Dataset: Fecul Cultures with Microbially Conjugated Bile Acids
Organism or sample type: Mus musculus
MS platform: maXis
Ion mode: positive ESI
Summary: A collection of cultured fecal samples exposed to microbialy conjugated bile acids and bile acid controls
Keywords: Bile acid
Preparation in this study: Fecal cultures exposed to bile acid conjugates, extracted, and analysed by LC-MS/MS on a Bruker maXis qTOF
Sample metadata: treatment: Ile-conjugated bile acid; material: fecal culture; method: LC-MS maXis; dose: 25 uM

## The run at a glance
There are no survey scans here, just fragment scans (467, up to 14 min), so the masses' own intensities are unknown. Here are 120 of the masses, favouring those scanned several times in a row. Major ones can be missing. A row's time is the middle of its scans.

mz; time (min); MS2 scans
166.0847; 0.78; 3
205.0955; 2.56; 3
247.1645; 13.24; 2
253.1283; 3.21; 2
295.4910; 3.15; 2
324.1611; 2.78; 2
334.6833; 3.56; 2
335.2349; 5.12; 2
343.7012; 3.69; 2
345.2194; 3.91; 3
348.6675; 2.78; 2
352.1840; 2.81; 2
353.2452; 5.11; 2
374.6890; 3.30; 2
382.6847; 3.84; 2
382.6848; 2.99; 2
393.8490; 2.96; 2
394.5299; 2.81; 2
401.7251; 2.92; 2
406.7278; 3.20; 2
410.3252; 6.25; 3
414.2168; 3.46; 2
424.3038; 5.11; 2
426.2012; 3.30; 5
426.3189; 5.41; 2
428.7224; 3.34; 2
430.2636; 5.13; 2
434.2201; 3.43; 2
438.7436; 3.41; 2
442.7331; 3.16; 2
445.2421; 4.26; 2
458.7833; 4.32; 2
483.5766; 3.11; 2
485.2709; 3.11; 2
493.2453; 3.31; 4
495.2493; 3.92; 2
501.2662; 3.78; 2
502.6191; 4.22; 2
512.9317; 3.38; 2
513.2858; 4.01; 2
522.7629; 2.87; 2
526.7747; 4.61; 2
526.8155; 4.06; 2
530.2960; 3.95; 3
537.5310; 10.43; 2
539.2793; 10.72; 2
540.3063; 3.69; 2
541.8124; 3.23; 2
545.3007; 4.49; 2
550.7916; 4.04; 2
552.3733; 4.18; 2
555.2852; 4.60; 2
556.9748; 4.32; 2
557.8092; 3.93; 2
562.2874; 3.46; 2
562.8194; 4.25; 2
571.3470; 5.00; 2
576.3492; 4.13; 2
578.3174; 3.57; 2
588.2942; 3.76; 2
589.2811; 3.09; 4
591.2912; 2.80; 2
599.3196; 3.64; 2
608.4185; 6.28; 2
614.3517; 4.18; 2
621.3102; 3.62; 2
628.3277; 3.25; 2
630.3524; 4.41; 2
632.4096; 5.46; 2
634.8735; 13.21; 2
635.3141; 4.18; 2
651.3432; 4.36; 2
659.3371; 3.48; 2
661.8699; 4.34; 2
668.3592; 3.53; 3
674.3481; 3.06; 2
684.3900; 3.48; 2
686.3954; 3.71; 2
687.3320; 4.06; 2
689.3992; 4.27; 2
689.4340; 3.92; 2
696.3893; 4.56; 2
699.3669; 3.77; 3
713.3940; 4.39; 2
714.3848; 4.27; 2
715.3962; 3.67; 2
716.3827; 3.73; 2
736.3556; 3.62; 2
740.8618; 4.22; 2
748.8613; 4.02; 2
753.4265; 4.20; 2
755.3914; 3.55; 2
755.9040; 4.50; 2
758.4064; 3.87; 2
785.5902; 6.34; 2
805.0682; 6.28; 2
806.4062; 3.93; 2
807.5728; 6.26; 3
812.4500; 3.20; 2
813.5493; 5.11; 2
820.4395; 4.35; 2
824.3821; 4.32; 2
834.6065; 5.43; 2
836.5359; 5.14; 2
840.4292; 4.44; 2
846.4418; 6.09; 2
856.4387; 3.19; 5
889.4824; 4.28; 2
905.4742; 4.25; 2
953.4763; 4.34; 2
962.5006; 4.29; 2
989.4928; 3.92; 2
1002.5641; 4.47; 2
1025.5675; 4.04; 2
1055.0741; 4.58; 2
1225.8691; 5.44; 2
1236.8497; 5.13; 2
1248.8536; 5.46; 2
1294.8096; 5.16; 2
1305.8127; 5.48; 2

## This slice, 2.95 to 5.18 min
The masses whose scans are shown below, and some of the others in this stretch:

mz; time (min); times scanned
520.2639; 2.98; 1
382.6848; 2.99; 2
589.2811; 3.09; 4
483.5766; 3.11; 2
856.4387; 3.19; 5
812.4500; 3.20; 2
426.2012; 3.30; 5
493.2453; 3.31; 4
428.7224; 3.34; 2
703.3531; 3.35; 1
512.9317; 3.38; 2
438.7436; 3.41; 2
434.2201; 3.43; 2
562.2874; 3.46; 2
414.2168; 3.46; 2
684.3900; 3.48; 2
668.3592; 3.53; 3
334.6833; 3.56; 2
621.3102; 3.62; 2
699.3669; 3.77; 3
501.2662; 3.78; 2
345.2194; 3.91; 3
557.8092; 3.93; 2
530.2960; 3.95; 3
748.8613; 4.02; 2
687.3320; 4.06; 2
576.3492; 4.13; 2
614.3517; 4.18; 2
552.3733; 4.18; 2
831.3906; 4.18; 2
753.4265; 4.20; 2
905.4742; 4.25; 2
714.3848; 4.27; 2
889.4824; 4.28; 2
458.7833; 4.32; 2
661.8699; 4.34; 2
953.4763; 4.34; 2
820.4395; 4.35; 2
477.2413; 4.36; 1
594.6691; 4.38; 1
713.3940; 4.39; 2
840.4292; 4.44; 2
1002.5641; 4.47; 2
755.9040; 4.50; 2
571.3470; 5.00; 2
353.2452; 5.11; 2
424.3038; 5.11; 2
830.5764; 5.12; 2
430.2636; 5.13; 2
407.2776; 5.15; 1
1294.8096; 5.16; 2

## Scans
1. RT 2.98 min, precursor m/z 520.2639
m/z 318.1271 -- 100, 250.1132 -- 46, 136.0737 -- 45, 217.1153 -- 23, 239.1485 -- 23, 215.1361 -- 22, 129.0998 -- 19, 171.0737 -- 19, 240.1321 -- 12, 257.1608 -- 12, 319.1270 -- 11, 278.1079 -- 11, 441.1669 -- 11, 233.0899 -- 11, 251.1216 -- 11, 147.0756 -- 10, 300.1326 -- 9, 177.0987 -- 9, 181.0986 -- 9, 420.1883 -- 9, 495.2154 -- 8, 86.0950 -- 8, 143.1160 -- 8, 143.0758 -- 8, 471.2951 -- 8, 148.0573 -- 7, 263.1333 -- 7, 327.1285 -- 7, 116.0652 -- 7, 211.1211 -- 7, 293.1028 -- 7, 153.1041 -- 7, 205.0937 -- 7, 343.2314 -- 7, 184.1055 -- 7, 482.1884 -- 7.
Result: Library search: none. No formula scored well. Low-mass fragments fit 86.0950 C5H12N+.

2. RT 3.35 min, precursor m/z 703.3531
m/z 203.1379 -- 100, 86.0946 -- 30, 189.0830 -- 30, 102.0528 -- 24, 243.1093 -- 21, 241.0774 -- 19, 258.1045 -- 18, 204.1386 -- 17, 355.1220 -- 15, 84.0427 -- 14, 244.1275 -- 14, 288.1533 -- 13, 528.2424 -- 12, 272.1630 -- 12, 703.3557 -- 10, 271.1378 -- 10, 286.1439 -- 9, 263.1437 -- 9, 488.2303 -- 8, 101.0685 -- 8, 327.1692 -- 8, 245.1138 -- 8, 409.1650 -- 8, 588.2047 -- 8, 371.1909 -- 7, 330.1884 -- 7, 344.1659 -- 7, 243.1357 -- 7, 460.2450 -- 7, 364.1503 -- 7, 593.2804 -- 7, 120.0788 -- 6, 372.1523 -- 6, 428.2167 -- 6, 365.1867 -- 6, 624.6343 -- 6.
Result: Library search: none. No formula scored well. Low-mass fragments fit 102.0528 C4H8NO2+, 101.0685 C4H9N2O+, 86.0946 C5H12N+. Commonly read as 86.0946 (leucine or isoleucine immonium), though other structures fit.

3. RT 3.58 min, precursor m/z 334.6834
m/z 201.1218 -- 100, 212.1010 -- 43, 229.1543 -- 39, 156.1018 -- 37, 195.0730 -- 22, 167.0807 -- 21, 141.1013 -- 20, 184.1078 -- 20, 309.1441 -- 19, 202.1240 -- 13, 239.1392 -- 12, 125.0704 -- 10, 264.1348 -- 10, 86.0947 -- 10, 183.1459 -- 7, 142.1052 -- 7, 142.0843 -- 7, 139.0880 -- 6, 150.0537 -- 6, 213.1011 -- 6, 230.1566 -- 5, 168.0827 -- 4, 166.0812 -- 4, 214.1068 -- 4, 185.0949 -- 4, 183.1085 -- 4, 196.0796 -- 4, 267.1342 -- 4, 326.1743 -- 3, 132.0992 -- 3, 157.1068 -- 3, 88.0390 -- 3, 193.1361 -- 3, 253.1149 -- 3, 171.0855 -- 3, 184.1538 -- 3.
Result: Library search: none. No formula scored well. Low-mass fragments fit 86.0947 C5H12N+.

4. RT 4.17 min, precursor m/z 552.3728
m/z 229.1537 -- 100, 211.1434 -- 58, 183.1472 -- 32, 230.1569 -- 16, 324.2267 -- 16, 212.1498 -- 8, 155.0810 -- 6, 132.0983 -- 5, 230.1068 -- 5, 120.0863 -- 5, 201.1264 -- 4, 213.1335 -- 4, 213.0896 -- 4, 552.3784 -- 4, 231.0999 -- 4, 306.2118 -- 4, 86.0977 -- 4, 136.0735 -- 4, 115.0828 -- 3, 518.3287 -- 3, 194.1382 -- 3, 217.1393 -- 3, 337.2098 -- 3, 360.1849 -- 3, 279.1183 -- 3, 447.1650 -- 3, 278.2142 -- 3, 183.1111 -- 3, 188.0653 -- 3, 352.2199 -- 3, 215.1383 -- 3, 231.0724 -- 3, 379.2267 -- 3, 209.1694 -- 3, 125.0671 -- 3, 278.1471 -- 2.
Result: Ion C28H50N5O6+, likely [M+H]+ of C28H49N5O6; structure open.
Annotated peaks:
  155.0810 C7H11N2O2+
  183.1472 C10H19N2O+
  201.1264 C14H17O+
  211.1434 C11H19N2O2+
  212.1498 C9H18N5O+
  213.0896 C14H13O2+
  213.1335 C9H17N4O2+
  229.1537 C11H21N2O3+
  324.2267 C17H30N3O3+
Possible structures for C28H49N5O6 [M+H]+ (probability):
  CC(C)CC(N)C(=O)N1CCCC1C(=O)NC(CC(C)C)C(=O)N1CCCC1C(=O)NC(CC(C)C)C(=O)O (0.15)
  CCC(C)C(N)C(=O)N1CCCC1C(=O)NC(C(=O)N1CCCC1C(=O)NC(C(=O)O)C(C)CC)C(C)CC (in silico) (0.03)
  not listed (0.82)

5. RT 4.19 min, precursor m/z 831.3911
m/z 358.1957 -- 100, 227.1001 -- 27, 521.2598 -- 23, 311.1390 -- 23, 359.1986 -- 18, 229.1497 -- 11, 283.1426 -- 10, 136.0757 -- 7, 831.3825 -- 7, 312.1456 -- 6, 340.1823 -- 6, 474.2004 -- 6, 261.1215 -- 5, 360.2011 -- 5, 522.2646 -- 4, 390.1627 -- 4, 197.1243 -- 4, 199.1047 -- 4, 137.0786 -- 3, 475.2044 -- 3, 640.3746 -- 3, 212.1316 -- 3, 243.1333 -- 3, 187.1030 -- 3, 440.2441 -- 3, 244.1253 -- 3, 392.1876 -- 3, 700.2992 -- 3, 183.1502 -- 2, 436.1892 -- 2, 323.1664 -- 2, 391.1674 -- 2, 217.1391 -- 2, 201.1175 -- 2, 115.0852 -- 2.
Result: Tentatively CC(C)CC(NC(=O)C(CCC(=O)O)NC(=O)C1CCCN1C(=O)C(Cc1ccc(O)cc1)NC(=O)C(Cc1ccccc1)NC(=O)C(N)Cc1ccc(O)cc1)C(=O)O or a related isomer (C43H54N6O11, [M+H]+). Likely class: Polypeptides.
Annotated peaks:
  136.0757 C8H10NO+
  261.1215 C14H17N2O3+
  283.1426 C17H19N2O2+
  831.3825 C43H55N6O11+ precursor
Possible structures for C43H54N6O11 [M+H]+ (probability):
  CC(C)CC(NC(=O)C(CCC(=O)O)NC(=O)C1CCCN1C(=O)C(Cc1ccc(O)cc1)NC(=O)C(Cc1ccccc1)NC(=O)C(N)Cc1ccc(O)cc1)C(=O)O (0.38)
  not listed (0.62)

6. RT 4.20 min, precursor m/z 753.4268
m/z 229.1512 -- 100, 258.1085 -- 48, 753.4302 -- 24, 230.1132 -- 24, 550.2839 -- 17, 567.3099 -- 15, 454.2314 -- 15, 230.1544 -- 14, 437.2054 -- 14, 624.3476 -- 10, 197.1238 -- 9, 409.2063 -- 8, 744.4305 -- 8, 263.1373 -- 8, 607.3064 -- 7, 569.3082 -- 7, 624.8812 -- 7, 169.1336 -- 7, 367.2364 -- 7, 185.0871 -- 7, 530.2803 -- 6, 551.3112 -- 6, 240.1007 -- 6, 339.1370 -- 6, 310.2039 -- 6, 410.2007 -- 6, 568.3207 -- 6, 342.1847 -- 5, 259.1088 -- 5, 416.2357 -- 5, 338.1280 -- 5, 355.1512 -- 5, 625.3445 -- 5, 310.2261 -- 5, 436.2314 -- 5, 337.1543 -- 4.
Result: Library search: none. Tentative formulas, best first: C36H62N6O9P+, score 0.49. Low-mass fragments fit 169.1336 C9H17N2O+.

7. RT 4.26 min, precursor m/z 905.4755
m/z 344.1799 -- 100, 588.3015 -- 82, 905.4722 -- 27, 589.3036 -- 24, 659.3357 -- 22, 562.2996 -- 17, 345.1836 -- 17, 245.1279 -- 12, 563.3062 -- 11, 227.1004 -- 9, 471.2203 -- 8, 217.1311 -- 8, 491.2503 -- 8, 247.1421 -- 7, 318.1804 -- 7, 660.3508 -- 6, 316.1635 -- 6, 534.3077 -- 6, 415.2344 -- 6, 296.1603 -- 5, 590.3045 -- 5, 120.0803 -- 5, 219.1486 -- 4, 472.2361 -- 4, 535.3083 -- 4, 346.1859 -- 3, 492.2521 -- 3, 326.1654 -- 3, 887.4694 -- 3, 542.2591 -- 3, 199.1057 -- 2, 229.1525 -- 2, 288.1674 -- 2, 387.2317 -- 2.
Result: Tentatively CC(NC(=O)C(NC(=O)C(N)Cc1ccccc1)C(C)C)C(=O)N1CCCC1C(=O)NC(Cc1ccccc1)C(=O)N1CCCC1C(=O)NC(CCC(=O)O)C(=O)NC(C(=O)O)C(C)C or a related isomer (C46H64N8O11, [M+H]+). Likely class: Carboxylic acids and derivatives.
Annotated peaks:
  120.0803 C8H10N+
  217.1311 C13H17N2O+
  247.1421 C14H19N2O2+
  316.1635 C17H22N3O3+
  905.4722 C46H65N8O11+ precursor

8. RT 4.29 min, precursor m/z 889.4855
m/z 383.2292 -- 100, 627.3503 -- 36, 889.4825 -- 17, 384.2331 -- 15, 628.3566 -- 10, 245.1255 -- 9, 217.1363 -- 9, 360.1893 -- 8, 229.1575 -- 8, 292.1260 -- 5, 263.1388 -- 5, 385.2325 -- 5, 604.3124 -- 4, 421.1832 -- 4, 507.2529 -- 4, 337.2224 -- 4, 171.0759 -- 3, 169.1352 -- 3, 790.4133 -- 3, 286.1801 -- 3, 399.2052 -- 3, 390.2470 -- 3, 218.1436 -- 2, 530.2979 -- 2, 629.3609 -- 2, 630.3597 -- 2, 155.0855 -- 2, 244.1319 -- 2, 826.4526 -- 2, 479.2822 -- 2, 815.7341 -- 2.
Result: Ion C46H65N8O10+, likely [M+H]+ of C46H64N8O10; structure open.
Annotated peaks:
  229.1575 C16H21O+
  889.4825 C46H65N8O10+ precursor
Possible structures for C46H64N8O10 [M+H]+ (probability):
  CCC(C)C(NC(=O)C1CCCN1C(=O)CNC(=O)C1CCCN1C(=O)C(Cc1ccccc1)NC(=O)C1CCCN1C(=O)C(Cc1ccc(O)cc1)NC(=O)C(N)C(C)C)C(=O)O (0.17)
  not listed (0.83)

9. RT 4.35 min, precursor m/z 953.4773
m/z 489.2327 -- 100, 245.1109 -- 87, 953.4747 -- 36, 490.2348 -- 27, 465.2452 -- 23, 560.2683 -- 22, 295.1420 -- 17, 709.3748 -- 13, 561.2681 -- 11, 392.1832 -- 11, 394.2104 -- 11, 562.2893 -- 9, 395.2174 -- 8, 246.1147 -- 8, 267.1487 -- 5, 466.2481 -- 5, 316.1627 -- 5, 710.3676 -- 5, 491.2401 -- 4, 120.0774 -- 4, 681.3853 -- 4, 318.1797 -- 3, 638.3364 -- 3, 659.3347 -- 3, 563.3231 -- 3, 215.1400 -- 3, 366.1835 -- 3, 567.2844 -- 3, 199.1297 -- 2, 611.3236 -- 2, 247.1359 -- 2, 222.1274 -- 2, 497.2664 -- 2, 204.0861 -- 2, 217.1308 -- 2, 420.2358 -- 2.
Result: Best ion formula, uncertain: C50H65N8O11+.
Annotated peaks:
  316.1627 C17H22N3O3+
  953.4747 C50H65N8O11+ precursor
Possible structures for C50H64N8O11 [M+H]+ (probability):
  CC(NC(=O)C(NC(=O)C(Cc1ccccc1)NC(=O)C(N)Cc1ccccc1)C(C)C)C(=O)N1CCCC1C(=O)NC(Cc1ccccc1)C(=O)N1CCCC1C(=O)NC(CCC(=O)O)C(=O)O (in silico) (0.12)
  not listed (0.88)

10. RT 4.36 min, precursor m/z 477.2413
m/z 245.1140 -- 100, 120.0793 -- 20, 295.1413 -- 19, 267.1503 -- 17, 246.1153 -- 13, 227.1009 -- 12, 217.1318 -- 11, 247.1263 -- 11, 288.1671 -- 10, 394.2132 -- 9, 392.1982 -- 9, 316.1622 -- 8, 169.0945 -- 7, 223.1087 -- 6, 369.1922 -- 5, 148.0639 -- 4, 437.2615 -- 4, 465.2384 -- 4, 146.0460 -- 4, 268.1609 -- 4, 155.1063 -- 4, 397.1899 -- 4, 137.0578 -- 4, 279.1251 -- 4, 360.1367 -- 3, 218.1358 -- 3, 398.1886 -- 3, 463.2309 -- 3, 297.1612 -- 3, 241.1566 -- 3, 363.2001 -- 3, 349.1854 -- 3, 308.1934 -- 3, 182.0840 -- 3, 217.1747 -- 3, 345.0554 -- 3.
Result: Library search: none. Tentative formulas, best first: C21H37N2O10+, score 0.10.

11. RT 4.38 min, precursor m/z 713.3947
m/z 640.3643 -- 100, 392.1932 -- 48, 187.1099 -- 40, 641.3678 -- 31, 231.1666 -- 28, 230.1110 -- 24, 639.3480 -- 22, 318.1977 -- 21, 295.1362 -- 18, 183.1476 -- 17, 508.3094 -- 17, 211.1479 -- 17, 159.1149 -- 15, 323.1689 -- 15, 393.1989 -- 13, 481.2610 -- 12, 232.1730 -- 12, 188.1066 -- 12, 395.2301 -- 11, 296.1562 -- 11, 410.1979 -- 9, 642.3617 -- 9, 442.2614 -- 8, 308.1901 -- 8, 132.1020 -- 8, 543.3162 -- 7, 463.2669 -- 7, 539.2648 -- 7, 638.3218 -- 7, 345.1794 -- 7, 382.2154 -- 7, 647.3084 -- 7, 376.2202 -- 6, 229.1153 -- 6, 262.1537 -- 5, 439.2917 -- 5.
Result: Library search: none. No formula scored well. Low-mass fragments fit 132.1020 C6H14NO2+.

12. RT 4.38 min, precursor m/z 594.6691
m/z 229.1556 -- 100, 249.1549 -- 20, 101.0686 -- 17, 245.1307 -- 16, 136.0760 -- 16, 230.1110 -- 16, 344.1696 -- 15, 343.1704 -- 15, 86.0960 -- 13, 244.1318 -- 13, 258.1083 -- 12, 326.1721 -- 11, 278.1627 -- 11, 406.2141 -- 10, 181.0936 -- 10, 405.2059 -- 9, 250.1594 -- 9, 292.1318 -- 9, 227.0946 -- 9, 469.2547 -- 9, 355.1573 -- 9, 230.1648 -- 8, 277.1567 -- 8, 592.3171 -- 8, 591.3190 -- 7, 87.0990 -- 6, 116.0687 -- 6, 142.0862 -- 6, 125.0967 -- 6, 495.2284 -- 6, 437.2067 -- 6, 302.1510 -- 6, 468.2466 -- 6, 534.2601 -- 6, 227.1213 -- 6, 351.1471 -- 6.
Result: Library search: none. No formula scored well. Low-mass fragments fit 142.0862 C7H12NO2+, 116.0687 C5H10NO2+, 101.0686 C4H9N2O+, 86.0960 C5H12N+.

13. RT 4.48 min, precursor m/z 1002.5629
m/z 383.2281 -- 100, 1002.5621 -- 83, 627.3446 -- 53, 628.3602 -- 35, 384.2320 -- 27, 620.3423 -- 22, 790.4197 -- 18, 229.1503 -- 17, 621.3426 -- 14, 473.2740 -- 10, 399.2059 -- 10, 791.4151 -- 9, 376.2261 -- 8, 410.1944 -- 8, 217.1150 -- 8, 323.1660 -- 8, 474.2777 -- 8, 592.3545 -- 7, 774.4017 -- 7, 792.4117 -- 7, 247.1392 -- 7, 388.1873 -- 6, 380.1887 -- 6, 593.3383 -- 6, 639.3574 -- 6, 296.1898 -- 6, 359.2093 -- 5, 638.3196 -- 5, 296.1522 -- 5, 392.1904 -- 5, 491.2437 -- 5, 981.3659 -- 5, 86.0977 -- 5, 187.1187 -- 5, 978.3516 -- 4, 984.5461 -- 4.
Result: Ion C52H76N9O11+, likely [M+H]+ of C52H75N9O11; structure open. A better scan would help confirm this.
Annotated peaks:
  296.1522 C9H22N5O6+
  984.5461 C52H74N9O10+ (H2O lost)
  1002.5621 C52H76N9O11+ precursor

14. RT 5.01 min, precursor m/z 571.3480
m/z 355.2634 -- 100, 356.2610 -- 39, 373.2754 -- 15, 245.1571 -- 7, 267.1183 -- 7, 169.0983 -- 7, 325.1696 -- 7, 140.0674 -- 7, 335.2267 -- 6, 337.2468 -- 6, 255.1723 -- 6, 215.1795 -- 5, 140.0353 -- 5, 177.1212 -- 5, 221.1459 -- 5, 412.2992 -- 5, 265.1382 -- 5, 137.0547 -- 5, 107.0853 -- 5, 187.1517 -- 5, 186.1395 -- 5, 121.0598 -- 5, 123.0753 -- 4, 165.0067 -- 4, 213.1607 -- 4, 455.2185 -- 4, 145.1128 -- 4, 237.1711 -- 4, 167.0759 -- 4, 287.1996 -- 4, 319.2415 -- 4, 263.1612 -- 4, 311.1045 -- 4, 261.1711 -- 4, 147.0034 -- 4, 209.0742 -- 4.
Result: Ion formula C30H51O10+; adduct and structure open. A better scan would help confirm this. Much of the strong signal is not assigned to this ion.

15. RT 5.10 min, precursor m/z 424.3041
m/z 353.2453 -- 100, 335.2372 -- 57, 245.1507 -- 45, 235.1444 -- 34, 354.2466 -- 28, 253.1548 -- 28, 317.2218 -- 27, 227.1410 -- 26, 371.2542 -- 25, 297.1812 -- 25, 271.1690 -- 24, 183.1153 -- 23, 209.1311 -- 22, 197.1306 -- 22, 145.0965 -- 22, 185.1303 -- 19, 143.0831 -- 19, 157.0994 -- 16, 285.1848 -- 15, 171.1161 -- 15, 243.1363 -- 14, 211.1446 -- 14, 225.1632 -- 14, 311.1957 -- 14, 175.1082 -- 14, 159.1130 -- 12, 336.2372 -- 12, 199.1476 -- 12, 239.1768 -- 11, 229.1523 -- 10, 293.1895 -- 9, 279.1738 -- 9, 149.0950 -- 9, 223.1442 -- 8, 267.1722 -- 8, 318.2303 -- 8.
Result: [M+NH4]+ of C24H38O5; best candidate, uncertain: 7-Ketodeoxycholic acid, CC(CCC(=O)O)C1CCC2C3C(=O)CC4CC(O)CCC4(C)C3CC(O)C12C.

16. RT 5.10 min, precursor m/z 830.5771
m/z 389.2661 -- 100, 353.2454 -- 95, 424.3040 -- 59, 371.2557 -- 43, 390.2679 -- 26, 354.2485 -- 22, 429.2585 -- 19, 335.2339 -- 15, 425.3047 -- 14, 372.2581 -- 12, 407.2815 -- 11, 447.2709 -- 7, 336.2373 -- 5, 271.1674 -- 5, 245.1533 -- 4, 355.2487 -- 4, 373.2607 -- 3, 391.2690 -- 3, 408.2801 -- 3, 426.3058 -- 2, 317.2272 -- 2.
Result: Appears at about the same time as scan 15, and the two masses fit one molecule, C24H38O5, as [M+NH4]+ there and [2M+NH4]+ here. Without that clue: [2M+NH4]+ of C24H38O5; best candidate, uncertain: 3-alpha-7-beta-12-keto, CC(CCC(=O)O)C1CCC2C3C(O)CC4CC(O)CCC4(C)C3CC(=O)C12C. This ion alone may not settle the call.
Annotated peaks:
  245.1533 C16H21O2+
  271.1674 C18H23O2+
  335.2339 C24H31O+
  353.2454 C24H33O2+
  371.2557 C24H35O3+
  389.2661 C24H37O4+
  424.3040 C24H42NO5+
  429.2585 C26H37O5+
  447.2709 C26H39O6+

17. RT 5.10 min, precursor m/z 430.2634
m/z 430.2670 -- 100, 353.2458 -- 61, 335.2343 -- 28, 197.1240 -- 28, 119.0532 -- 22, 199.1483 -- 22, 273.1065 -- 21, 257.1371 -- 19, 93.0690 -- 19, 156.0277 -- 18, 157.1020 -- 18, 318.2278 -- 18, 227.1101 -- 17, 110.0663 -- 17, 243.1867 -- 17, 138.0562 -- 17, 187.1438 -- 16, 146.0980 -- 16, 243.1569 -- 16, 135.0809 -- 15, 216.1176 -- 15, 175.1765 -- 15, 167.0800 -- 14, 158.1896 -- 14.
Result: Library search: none. No formula scored well. Low-mass fragments fit 158.1896 C10H24N+, 93.0690 C7H9+.

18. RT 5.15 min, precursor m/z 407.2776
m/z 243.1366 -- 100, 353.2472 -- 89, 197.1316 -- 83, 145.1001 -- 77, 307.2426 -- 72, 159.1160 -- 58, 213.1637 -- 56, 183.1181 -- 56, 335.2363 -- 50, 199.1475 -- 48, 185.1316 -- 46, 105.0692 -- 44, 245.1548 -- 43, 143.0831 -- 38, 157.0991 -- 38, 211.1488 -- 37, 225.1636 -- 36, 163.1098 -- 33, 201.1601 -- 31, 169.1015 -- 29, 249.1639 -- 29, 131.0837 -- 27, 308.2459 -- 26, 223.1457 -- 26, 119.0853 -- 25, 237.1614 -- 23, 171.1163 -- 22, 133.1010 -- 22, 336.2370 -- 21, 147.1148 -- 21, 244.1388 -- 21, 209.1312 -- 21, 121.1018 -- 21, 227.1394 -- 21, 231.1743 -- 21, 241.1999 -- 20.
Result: Appears at about the same time as scan 15, and together they fit one molecule, C24H38O5, as [M+NH4]+ there and [M+H]+ here. Without that clue: Tentative: 3-alpha-7-beta-12-keto (C24H38O5, [M+H]+), CC(CCC(=O)O)C1CCC2C3C(O)CC4CC(O)CCC4(C)C3CC(=O)C12C, or a close isomer. (Lipids and lipid-like molecules / Steroids and steroid derivatives).
Annotated peaks:
  105.0692 C8H9+
  119.0853 C9H11+
  131.0837 C10H11+
  133.1010 C10H13+
  143.0831 C11H11+
  145.1001 C11H13+
  147.1148 C11H15+
  157.0991 C12H13+
  159.1160 C12H15+
  163.1098 C11H15O+
  171.1163 C13H15+
  185.1316 C14H17+
  197.1316 C15H17+
  199.1475 C15H19+
  209.1312 C16H17+
  213.1637 C16H21+
  231.1743 C16H23O+
  307.2426 C16H35O5+
  335.2363 C24H31O+
  353.2472 C24H33O2+ (3 H2O lost)

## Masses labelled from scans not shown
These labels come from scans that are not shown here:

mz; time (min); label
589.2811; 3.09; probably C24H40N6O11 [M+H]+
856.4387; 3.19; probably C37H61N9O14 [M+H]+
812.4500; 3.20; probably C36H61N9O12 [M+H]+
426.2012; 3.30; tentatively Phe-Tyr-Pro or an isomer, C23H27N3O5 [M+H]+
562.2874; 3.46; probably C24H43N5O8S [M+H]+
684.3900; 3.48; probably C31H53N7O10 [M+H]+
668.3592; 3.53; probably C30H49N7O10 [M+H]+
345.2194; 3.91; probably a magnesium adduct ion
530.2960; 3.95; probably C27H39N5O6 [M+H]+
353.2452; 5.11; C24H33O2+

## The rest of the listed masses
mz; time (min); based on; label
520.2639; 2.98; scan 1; unknown
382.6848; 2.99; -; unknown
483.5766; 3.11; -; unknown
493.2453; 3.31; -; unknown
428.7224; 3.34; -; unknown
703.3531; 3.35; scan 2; unknown
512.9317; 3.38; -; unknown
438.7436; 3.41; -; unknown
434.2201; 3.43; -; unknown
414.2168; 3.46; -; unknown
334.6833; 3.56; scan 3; unknown
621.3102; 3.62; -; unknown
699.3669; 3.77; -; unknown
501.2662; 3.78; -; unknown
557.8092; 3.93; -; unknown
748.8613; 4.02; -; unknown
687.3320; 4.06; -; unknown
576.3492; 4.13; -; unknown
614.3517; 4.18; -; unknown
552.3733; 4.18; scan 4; probably C28H49N5O6 [M+H]+
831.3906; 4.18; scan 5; tentatively CC(C)CC(NC(=O)C(CCC(=O)O)NC(=O)C1CCCN1C(=O)C(Cc1ccc(O)cc1)NC(=O)C(Cc1ccccc1)NC(=O)C(N)Cc1ccc(O)cc1)C(=O)O or an isomer, C43H54N6O11 [M+H]+
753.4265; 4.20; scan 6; unknown
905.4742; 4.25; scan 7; tentatively CC(NC(=O)C(NC(=O)C(N)Cc1ccccc1)C(C)C)C(=O)N1CCCC1C(=O)NC(Cc1ccccc1)C(=O)N1CCCC1C(=O)NC(CCC(=O)O)C(=O)NC(C(=O)O)C(C)C or an isomer, C46H64N8O11 [M+H]+
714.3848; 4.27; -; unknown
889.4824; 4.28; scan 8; probably C46H64N8O10 [M+H]+
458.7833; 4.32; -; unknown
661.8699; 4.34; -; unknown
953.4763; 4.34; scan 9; tentatively C50H65N8O11+
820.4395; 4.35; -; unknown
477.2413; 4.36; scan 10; unknown
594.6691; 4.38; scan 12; unknown
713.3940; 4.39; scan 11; unknown
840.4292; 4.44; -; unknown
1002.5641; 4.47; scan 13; probably C52H75N9O11 [M+H]+
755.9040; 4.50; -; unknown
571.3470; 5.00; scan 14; probably C30H51O10+ (the spectrum may be mixed)
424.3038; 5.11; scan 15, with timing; tentatively 7-Ketodeoxycholic acid, C24H38O5 [M+NH4]+, though it may just be [M+NH4]+ of the molecule that gives 407.2776 (tentatively 3-alpha-7-beta-12-keto or an isomer)
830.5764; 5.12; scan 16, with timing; probably [2M+NH4]+ of the molecule that gives 407.2776 (tentatively 3-alpha-7-beta-12-keto or an isomer)
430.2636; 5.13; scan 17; unknown
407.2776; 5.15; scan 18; tentatively 3-alpha-7-beta-12-keto or an isomer, C24H38O5 [M+H]+
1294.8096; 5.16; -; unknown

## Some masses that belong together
- At 5.15 min, 2 masses probably come from one molecule, tentatively 3-alpha-7-beta-12-keto or an isomer (C24H38O5): 407.2776 [M+H]+ and 830.5764 [2M+NH4]+.